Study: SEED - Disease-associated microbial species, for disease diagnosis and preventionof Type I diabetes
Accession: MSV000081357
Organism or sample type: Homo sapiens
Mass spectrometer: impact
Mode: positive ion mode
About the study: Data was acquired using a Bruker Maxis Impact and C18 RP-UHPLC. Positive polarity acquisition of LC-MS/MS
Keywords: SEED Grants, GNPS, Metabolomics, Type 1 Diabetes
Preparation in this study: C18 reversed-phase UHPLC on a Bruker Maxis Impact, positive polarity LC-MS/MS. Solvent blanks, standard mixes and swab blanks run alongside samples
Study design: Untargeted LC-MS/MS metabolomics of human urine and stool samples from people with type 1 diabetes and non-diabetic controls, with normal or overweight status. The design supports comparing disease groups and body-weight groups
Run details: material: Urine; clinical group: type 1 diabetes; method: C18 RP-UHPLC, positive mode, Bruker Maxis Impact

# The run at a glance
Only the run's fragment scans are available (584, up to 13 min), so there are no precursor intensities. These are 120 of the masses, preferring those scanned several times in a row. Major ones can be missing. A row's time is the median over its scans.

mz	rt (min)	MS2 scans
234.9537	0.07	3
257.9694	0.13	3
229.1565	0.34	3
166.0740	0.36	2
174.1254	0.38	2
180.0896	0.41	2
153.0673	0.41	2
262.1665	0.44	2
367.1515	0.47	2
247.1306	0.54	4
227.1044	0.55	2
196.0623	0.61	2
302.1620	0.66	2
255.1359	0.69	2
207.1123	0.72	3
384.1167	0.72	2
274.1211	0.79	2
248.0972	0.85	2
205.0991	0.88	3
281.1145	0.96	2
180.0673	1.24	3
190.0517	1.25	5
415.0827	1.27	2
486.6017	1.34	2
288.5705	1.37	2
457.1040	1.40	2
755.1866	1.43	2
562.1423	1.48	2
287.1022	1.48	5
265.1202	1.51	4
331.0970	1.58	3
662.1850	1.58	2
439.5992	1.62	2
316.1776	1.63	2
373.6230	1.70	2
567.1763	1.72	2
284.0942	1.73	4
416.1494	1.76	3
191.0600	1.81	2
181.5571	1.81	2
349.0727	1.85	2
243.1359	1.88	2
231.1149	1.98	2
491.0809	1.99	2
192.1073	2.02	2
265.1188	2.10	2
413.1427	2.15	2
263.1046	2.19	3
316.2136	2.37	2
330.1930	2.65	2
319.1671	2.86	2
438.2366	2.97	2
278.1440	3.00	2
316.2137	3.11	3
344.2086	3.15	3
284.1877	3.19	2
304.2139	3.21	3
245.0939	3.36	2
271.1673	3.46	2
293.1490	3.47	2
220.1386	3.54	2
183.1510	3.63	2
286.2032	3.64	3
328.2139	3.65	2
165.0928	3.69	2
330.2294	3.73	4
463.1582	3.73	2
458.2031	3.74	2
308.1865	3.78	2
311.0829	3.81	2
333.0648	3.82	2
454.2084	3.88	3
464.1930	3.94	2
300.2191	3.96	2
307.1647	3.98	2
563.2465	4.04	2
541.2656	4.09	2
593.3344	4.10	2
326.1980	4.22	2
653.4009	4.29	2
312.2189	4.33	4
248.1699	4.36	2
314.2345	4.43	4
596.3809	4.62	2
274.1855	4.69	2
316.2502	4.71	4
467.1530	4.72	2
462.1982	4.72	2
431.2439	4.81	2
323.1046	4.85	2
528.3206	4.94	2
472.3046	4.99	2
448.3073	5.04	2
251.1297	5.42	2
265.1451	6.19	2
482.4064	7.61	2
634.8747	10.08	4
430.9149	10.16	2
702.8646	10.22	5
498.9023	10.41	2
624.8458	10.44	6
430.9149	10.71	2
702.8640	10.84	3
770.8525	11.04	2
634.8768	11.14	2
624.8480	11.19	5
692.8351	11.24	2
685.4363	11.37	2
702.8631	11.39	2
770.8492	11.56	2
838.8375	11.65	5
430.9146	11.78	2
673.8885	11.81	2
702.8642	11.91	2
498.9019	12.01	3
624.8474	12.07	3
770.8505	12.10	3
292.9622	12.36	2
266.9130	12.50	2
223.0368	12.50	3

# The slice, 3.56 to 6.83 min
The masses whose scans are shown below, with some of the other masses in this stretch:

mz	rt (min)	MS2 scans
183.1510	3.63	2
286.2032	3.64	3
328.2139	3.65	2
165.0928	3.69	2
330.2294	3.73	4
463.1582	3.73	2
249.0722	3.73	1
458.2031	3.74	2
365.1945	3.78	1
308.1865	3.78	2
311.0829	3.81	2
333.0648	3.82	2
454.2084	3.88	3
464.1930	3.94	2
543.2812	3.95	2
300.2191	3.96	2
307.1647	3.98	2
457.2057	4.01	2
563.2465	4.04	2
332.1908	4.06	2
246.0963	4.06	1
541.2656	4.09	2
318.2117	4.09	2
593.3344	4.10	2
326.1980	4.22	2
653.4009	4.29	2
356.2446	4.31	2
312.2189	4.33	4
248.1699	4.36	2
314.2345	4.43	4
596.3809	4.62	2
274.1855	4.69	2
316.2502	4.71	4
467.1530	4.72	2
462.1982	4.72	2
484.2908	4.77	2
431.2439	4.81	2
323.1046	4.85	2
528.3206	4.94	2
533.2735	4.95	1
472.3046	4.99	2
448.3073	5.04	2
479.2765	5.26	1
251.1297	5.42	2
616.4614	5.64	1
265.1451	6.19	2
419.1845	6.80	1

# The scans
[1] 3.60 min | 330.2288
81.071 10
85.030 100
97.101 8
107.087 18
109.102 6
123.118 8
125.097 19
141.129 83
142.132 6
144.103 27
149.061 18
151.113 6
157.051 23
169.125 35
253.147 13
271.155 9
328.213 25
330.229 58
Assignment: CAR 10:1;O, C17H31NO5, [M+H]+; acylcarnitine by its class-specific fragments.
Peak formulas, by exact mass: 330.229: precursor; 271.155: C14H23O5+; 253.147: C14H21O4+; 169.125: C10H17O2+; 157.051: C7H9O4+; 151.113: C10H15O+; 149.061: C9H9O2+; 144.103: C7H14NO2+; 141.129: C9H17O+; 125.097: C8H13O+; 123.118: C9H15+; 109.102: C8H13+; 107.087: C8H11+; 97.101: C7H13+; 85.030: C4H5O2+; 81.071: C6H9+

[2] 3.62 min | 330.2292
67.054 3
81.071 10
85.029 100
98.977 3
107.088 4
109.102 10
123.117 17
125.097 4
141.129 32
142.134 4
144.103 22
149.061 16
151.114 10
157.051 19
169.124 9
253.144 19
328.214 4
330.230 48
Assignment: acylcarnitine; CAR 10:1;O; C17H31NO5; [M+H]+. Only the carbons, unsaturation and extra oxygens of the chain are known.
Peak formulas, by exact mass: 330.230: precursor; 253.144: C14H21O4+; 169.124: C10H17O2+; 157.051: C7H9O4+; 151.114: C10H15O+; 149.061: C9H9O2+; 144.103: C7H14NO2+; 141.129: C9H17O+; 125.097: C8H13O+; 123.117: C9H15+; 109.102: C8H13+; 107.088: C8H11+; 85.029: C4H5O2+; 81.071: C6H9+

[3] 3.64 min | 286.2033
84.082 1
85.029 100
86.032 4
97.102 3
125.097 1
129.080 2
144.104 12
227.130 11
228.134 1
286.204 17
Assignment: Composition C15H28NO4+; not identified further. Class: Fatty Acyls.
Peak formulas, by exact mass: 286.204: precursor; 227.130: C12H19O4+; 144.104: C7H14NO2+; 85.029: C4H5O2+

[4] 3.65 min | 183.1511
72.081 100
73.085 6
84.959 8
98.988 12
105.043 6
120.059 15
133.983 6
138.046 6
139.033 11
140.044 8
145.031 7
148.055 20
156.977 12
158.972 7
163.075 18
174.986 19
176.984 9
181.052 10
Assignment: Best ion formula, uncertain: C10H19N2O+. Some main peaks are unassigned, so the spectrum may be mixed.

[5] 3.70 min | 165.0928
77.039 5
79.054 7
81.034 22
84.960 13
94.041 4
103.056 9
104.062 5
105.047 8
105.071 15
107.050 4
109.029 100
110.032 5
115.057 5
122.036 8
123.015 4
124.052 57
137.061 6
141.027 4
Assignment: C10H13O2+; most likely C10H12O2 as [M+H]+. No structure assigned.
Peak formulas, by exact mass: 137.061: C8H9O2+; 115.057: C9H7+; 109.029: C6H5O2+; 105.071: C8H9+; 103.056: C8H7+; 81.034: C5H5O+; 79.054: C6H7+; 77.039: C6H5+

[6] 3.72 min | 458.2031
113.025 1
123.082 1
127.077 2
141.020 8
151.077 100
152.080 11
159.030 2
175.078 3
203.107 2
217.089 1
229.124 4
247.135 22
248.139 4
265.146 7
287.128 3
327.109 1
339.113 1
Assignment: C21H32NO10+; most likely C21H28O10 as [M+NH4]+. No structure assigned. Class: Organooxygen compounds.
Peak formulas, by exact mass: 265.146: C15H21O4+; 247.135: C15H19O3+; 151.077: C9H11O2+; 141.020: C6H5O4+
Ranked candidates for C21H28O10 [M+NH4]+: gamma-CEHC glucuronide, Cc1c(OC2OC(C(=O)O)C(O)C(O)C2O)cc2c(c1C)OC(C)(CCC(=O)O)CC2, p=0.45; none of these, p=0.55

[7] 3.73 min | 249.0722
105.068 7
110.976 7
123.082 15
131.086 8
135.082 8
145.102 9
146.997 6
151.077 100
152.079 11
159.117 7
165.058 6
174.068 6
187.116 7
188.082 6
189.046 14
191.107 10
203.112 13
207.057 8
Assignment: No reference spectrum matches. Ranked ion formulas (unconfirmed): C12H13N2O2S+ 0.14.

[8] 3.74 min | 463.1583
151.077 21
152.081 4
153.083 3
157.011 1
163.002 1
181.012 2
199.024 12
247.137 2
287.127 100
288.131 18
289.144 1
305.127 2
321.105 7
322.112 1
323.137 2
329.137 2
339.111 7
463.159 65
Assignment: Comes out with scan 6, and the two masses fit one molecule, C21H28O10, as [M+NH4]+ there and [M+Na]+ here. That would make the ion C21H28NaO10+.
Peak formulas, by exact mass: 463.159: precursor; 287.127: C15H20NaO4+; 151.077: C9H11O2+
Ranked candidates for C21H28O10 [M+Na]+: gamma-CEHC glucuronide, Cc1c(OC2OC(C(=O)O)C(O)C(O)C2O)cc2c(c1C)OC(C)(CCC(=O)O)CC2, p=0.44; none of these, p=0.56

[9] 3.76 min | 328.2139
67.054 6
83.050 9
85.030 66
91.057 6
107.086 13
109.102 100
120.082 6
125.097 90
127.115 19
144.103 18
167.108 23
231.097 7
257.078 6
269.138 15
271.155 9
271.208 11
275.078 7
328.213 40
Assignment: Fragments are those of a acylcarnitine. Mass fits CAR 10:2;O, C17H29NO5, as [M+H]+.
Peak formulas, by exact mass: 328.213: precursor; 271.155: C14H23O5+; 269.138: C14H21O5+; 167.108: C10H15O2+; 144.103: C7H14NO2+; 125.097: C8H13O+; 120.082: C8H10N+; 109.102: C8H13+; 107.086: C8H11+; 91.057: C7H7+; 85.030: C4H5O2+; 83.050: C5H7O+; 67.054: C5H7+

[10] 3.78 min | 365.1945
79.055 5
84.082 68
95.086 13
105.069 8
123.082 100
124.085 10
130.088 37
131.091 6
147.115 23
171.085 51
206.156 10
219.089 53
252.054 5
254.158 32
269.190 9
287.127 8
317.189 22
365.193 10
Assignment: C16H33N2O3S2+; most likely C16H32N2O3S2 as [M+H]+. No structure assigned. Class: Carboxylic acids and derivatives.
Peak formulas, by exact mass: 365.193: precursor; 317.189: C15H29N2O3S+; 287.127: C13H23N2OS2+; 269.190: C14H25N2O3+; 254.158: C14H24NOS+; 219.089: C10H19OS2+; 206.156: C13H20NO+; 171.085: C9H15OS+; 147.115: C6H15N2O2+; 130.088: C6H12NO2+; 123.082: C8H11O+; 95.086: C7H11+; 84.082: C5H10N+; 79.055: C6H7+
Ranked candidates for C16H32N2O3S2 [M+H]+: CSCCC(CCCCC(=O)NCCCCC(N)C(=O)O)SC (in silico), p=0.18; none of these, p=0.82

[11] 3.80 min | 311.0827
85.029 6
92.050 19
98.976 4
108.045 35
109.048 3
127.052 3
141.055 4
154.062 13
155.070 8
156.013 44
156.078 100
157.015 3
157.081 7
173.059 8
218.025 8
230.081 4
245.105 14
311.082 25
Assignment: [M+H]+ of C12H14N4O4S, probably Sulfadimethoxine, COc1cc(NS(=O)(=O)c2ccc(N)cc2)nc(OC)n1. Class: Benzene and substituted derivatives.
Peak formulas, by exact mass: 311.082: precursor; 245.105: C12H13N4O2+; 218.025: C6H8N3O4S+ from *S(=O)(=O)Nc1cc(OC)nc(OC)n1; 156.078: C6H10N3O2+ from *Nc1cc(OC)nc(OC)n1; 156.013: C6H6NO2S+ from *S(=O)(=O)c1ccc(N)cc1; 154.062: C6H8N3O2+ from *Nc1cc(OC)nc(OC)n1; 108.045: C6H6NO+; 98.976: H3O4S+; 92.050: C6H6N+ from *c1ccc(N)cc1; 85.029: C4H5O2+
Ranked candidates for C12H14N4O4S [M+H]+: Sulfadimethoxine, COc1cc(NS(=O)(=O)c2ccc(N)cc2)nc(OC)n1, p=0.78; sulphamoprine, COc1cc(OC)nc(NS(=O)(=O)c2ccc(N)cc2)n1, p=0.09; Sulfadoxine, COc1ncnc(NS(=O)(=O)c2ccc(N)cc2)c1OC, p=0.05; none of these, p=0.08

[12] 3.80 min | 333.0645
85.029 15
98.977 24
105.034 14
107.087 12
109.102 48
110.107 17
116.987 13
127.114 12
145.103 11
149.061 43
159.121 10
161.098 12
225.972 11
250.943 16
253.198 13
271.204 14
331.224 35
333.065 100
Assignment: Comes out with scan 11, and together they fit one molecule, C12H14N4O4S, as [M+H]+ there and [M+Na]+ here. Tentatively Sulfadimethoxine, COc1cc(NS(=O)(=O)c2ccc(N)cc2)nc(OC)n1 or a related isomer (C12H14N4O4S, [M+Na]+). This scan alone may not settle the call.
Peak formulas, by exact mass: 333.065: precursor; 149.061: C9H9O2+; 109.102: C8H13+; 107.087: C8H11+; 105.034: C7H5O+; 85.029: C4H5O2+
Ranked candidates for C12H14N4O4S [M+Na]+: Sulfadimethoxine, COc1cc(NS(=O)(=O)c2ccc(N)cc2)nc(OC)n1, p=0.23; none of these, p=0.77

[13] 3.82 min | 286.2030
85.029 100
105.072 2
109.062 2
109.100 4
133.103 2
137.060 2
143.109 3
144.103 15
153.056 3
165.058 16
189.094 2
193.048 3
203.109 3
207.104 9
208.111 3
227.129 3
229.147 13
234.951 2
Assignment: CAR 8:1, C15H27NO4, [M+H]+; acylcarnitine by its class-specific fragments. Double-bond position and branching are not determined.
Peak formulas, by exact mass: 229.147: C12H21O4+; 144.103: C7H14NO2+; 85.029: C4H5O2+

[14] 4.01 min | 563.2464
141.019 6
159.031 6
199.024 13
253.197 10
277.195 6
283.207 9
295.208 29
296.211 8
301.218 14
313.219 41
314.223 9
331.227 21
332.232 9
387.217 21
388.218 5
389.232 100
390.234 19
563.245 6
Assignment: C27H40NaO11+; most likely C27H40O11 as [M+Na]+. No structure assigned. This scan alone may not settle the call.
Peak formulas, by exact mass: 563.245: precursor; 387.217: C21H32NaO5+; 159.031: C6H7O5+; 141.019: C6H5O4+
Ranked candidates for C27H40O11 [M+Na]+: Tetrahydroaldosterone-3-glucuronide, CC12CCC(OC3OC(C(=O)O)C(O)C(O)C3O)CC1CCC1C2C2CC3(C(O)O2)C(C(=O)CO)CCC13, p=0.13; CC12CCC(O)CC1CCC1C2C(=O)CC2(C)C1CCC2(O)C(=O)COC1OC(C(=O)O)C(O)C(O)C1O, p=0.10; none of these, p=0.77

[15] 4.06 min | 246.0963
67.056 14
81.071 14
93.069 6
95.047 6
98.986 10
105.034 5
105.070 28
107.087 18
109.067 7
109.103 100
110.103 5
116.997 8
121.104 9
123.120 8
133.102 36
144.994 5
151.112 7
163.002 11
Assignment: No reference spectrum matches. Ranked ion formulas (unconfirmed): C14H16NOS+ 0.71; C11H14F2NO3+ 0.17. Top candidate: [M+H]+ of C14H15NOS. Assuming C14H16NOS+: peaks explained: 133.102 C10H13+, 121.104 C9H13+, 109.103 C8H13+, 109.067 C7H9O+, 107.087 C8H11+, 105.070 C8H9+, 105.034 C7H5O+, 81.071 C6H9+, 67.056 C5H7+.

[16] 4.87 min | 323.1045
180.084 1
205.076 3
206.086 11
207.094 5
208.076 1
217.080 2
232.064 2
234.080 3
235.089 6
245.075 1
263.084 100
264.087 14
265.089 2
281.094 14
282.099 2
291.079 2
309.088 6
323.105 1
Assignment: Tentatively COC(=O)c1cc2c([nH]c3ccccc32)c(-c2ccc(CO)o2)n1 (C18H14N2O4, [M+H]+).
Peak formulas, by exact mass: 323.105: precursor; 309.088: C17H13N2O4+; 281.094: C16H13N2O3+; 263.084: C16H11N2O2+; 235.089: C15H11N2O+; 207.094: C14H11N2+
Ranked candidates for C18H14N2O4 [M+H]+: COC(=O)c1cc2c([nH]c3ccccc32)c(-c2ccc(CO)o2)n1, p=0.63; none of these, p=0.37

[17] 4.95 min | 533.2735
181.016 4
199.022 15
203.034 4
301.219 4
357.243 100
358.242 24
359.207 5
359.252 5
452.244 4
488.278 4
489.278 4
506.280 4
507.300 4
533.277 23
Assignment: C27H42NaO9+; most likely C27H42O9 as [M+Na]+. No structure assigned. Class: Steroids and steroid derivatives.
Peak formulas, by exact mass: 533.277: precursor; 357.243: C21H34NaO3+; 199.022: C6H8NaO6+
Ranked candidates for C27H42O9 [M+Na]+: 17alpha-hydroxypregnanolone glucuronide, CC(=O)C1(O)CCC2C3CCC4CC(OC5OC(C(=O)O)C(O)C(O)C5O)CCC4(C)C3CCC21C, p=0.08; CC12CCC(O)CC1CCC1C2CCC2(C)C(C(=O)COC3OC(C(=O)O)C(O)C(O)C3O)CCC12, p=0.06; none of these, p=0.86

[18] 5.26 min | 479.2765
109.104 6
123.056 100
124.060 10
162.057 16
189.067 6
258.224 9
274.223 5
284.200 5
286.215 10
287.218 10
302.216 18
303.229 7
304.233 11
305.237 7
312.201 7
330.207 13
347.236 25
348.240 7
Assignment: Best ion formula, uncertain: C25H39N2O7+.
Peak formulas, by exact mass: 347.236: C20H31N2O3+; 312.201: C20H26NO2+; 305.237: C16H33O5+; 303.229: C15H31N2O4+; 302.216: C19H28NO2+; 258.224: C18H28N+; 189.067: C10H9N2O2+; 162.057: C9H8NO2+; 123.056: C6H7N2O+

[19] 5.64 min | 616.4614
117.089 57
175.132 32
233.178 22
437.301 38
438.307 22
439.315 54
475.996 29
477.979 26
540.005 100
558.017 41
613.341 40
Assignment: Best ion formula, uncertain: C30H66NO11+. This scan alone may not settle the call. Some main peaks are unassigned, so the spectrum may be mixed.

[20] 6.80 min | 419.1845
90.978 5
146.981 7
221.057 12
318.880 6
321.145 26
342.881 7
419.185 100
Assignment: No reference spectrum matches. Ranked ion formulas (unconfirmed): C21H27N2O7+ 0.19.

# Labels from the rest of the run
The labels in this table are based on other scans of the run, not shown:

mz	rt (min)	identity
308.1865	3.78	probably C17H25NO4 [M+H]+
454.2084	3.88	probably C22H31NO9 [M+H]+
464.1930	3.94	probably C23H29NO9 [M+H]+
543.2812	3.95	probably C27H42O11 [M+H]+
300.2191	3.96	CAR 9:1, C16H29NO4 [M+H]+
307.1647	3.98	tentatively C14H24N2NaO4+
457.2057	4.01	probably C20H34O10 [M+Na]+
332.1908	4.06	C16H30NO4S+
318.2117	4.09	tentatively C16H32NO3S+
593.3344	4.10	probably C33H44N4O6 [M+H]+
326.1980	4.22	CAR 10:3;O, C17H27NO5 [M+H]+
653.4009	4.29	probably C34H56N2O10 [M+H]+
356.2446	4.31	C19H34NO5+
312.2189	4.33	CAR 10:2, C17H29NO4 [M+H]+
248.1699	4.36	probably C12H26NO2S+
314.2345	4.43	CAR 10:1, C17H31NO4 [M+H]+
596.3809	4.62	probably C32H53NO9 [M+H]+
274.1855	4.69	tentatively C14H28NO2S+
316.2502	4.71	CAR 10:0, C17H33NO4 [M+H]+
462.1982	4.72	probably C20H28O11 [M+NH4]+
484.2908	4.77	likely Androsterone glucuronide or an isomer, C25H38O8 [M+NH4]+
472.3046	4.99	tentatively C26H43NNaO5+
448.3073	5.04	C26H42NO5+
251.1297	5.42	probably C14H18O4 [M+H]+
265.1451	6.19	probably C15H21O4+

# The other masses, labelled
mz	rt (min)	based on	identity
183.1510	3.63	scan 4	tentatively C10H19N2O+ (the spectrum may be mixed)
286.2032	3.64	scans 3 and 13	CAR 8:1, C15H27NO4 [M+H]+
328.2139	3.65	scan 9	CAR 10:2;O, C17H29NO5 [M+H]+
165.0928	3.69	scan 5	probably C10H12O2 [M+H]+
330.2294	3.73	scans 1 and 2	CAR 10:1;O, C17H31NO5 [M+H]+
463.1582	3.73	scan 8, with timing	probably [M+Na]+ of the molecule that gives 458.2031 (C21H28O10)
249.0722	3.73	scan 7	no label
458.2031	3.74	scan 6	probably C21H28O10 [M+NH4]+
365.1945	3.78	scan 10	probably C16H32N2O3S2 [M+H]+
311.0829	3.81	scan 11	likely Sulfadimethoxine, C12H14N4O4S [M+H]+, often an added standard
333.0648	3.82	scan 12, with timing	probably [M+Na]+ of the molecule that gives 311.0829 (likely Sulfadimethoxine), often an added standard
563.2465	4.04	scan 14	probably C27H40O11 [M+Na]+
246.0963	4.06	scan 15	no label
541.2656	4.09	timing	probably [M+H]+ of the molecule that gives 563.2465 (C27H40O11)
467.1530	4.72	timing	probably [M+Na]+ of the molecule that gives 462.1982 (C20H28O11)
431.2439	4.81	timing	probably [M+H-2H2O]+ of the molecule that gives 484.2908 (likely Androsterone glucuronide or an isomer)
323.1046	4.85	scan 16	tentatively COC(=O)c1cc2c([nH]c3ccccc32)c(-c2ccc(CO)o2)n1, C18H14N2O4 [M+H]+
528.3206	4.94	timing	probably [M+NH4]+ of the molecule that gives 533.2735 (C27H42O9)
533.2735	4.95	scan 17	probably C27H42O9 [M+Na]+
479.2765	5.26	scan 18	tentatively C25H39N2O7+
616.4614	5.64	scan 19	tentatively C30H66NO11+ (the spectrum may be mixed)
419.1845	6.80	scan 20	no label

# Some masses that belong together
- At 3.74 min, 2 masses probably come from one molecule, C21H28O10: 458.2031 [M+NH4]+ and 463.1582 [M+Na]+.
- At 3.81 min, 2 masses probably come from one molecule, likely Sulfadimethoxine (C12H14N4O4S), often an added standard: 311.0829 [M+H]+ and 333.0648 [M+Na]+.
- At 4.04 min, 2 masses probably come from one molecule, C27H40O11: 563.2465 [M+Na]+ and 541.2656 [M+H]+.
- At 4.72 min, 2 masses probably come from one molecule, C20H28O11: 462.1982 [M+NH4]+ and 467.1530 [M+Na]+.
- At 4.77 min, 2 masses probably come from one molecule, likely Androsterone glucuronide or an isomer (C25H38O8): 484.2908 [M+NH4]+ and 431.2439 [M+H-2H2O]+.
- At 4.95 min, 2 masses probably come from one molecule, C27H42O9: 533.2735 [M+Na]+ and 528.3206 [M+NH4]+.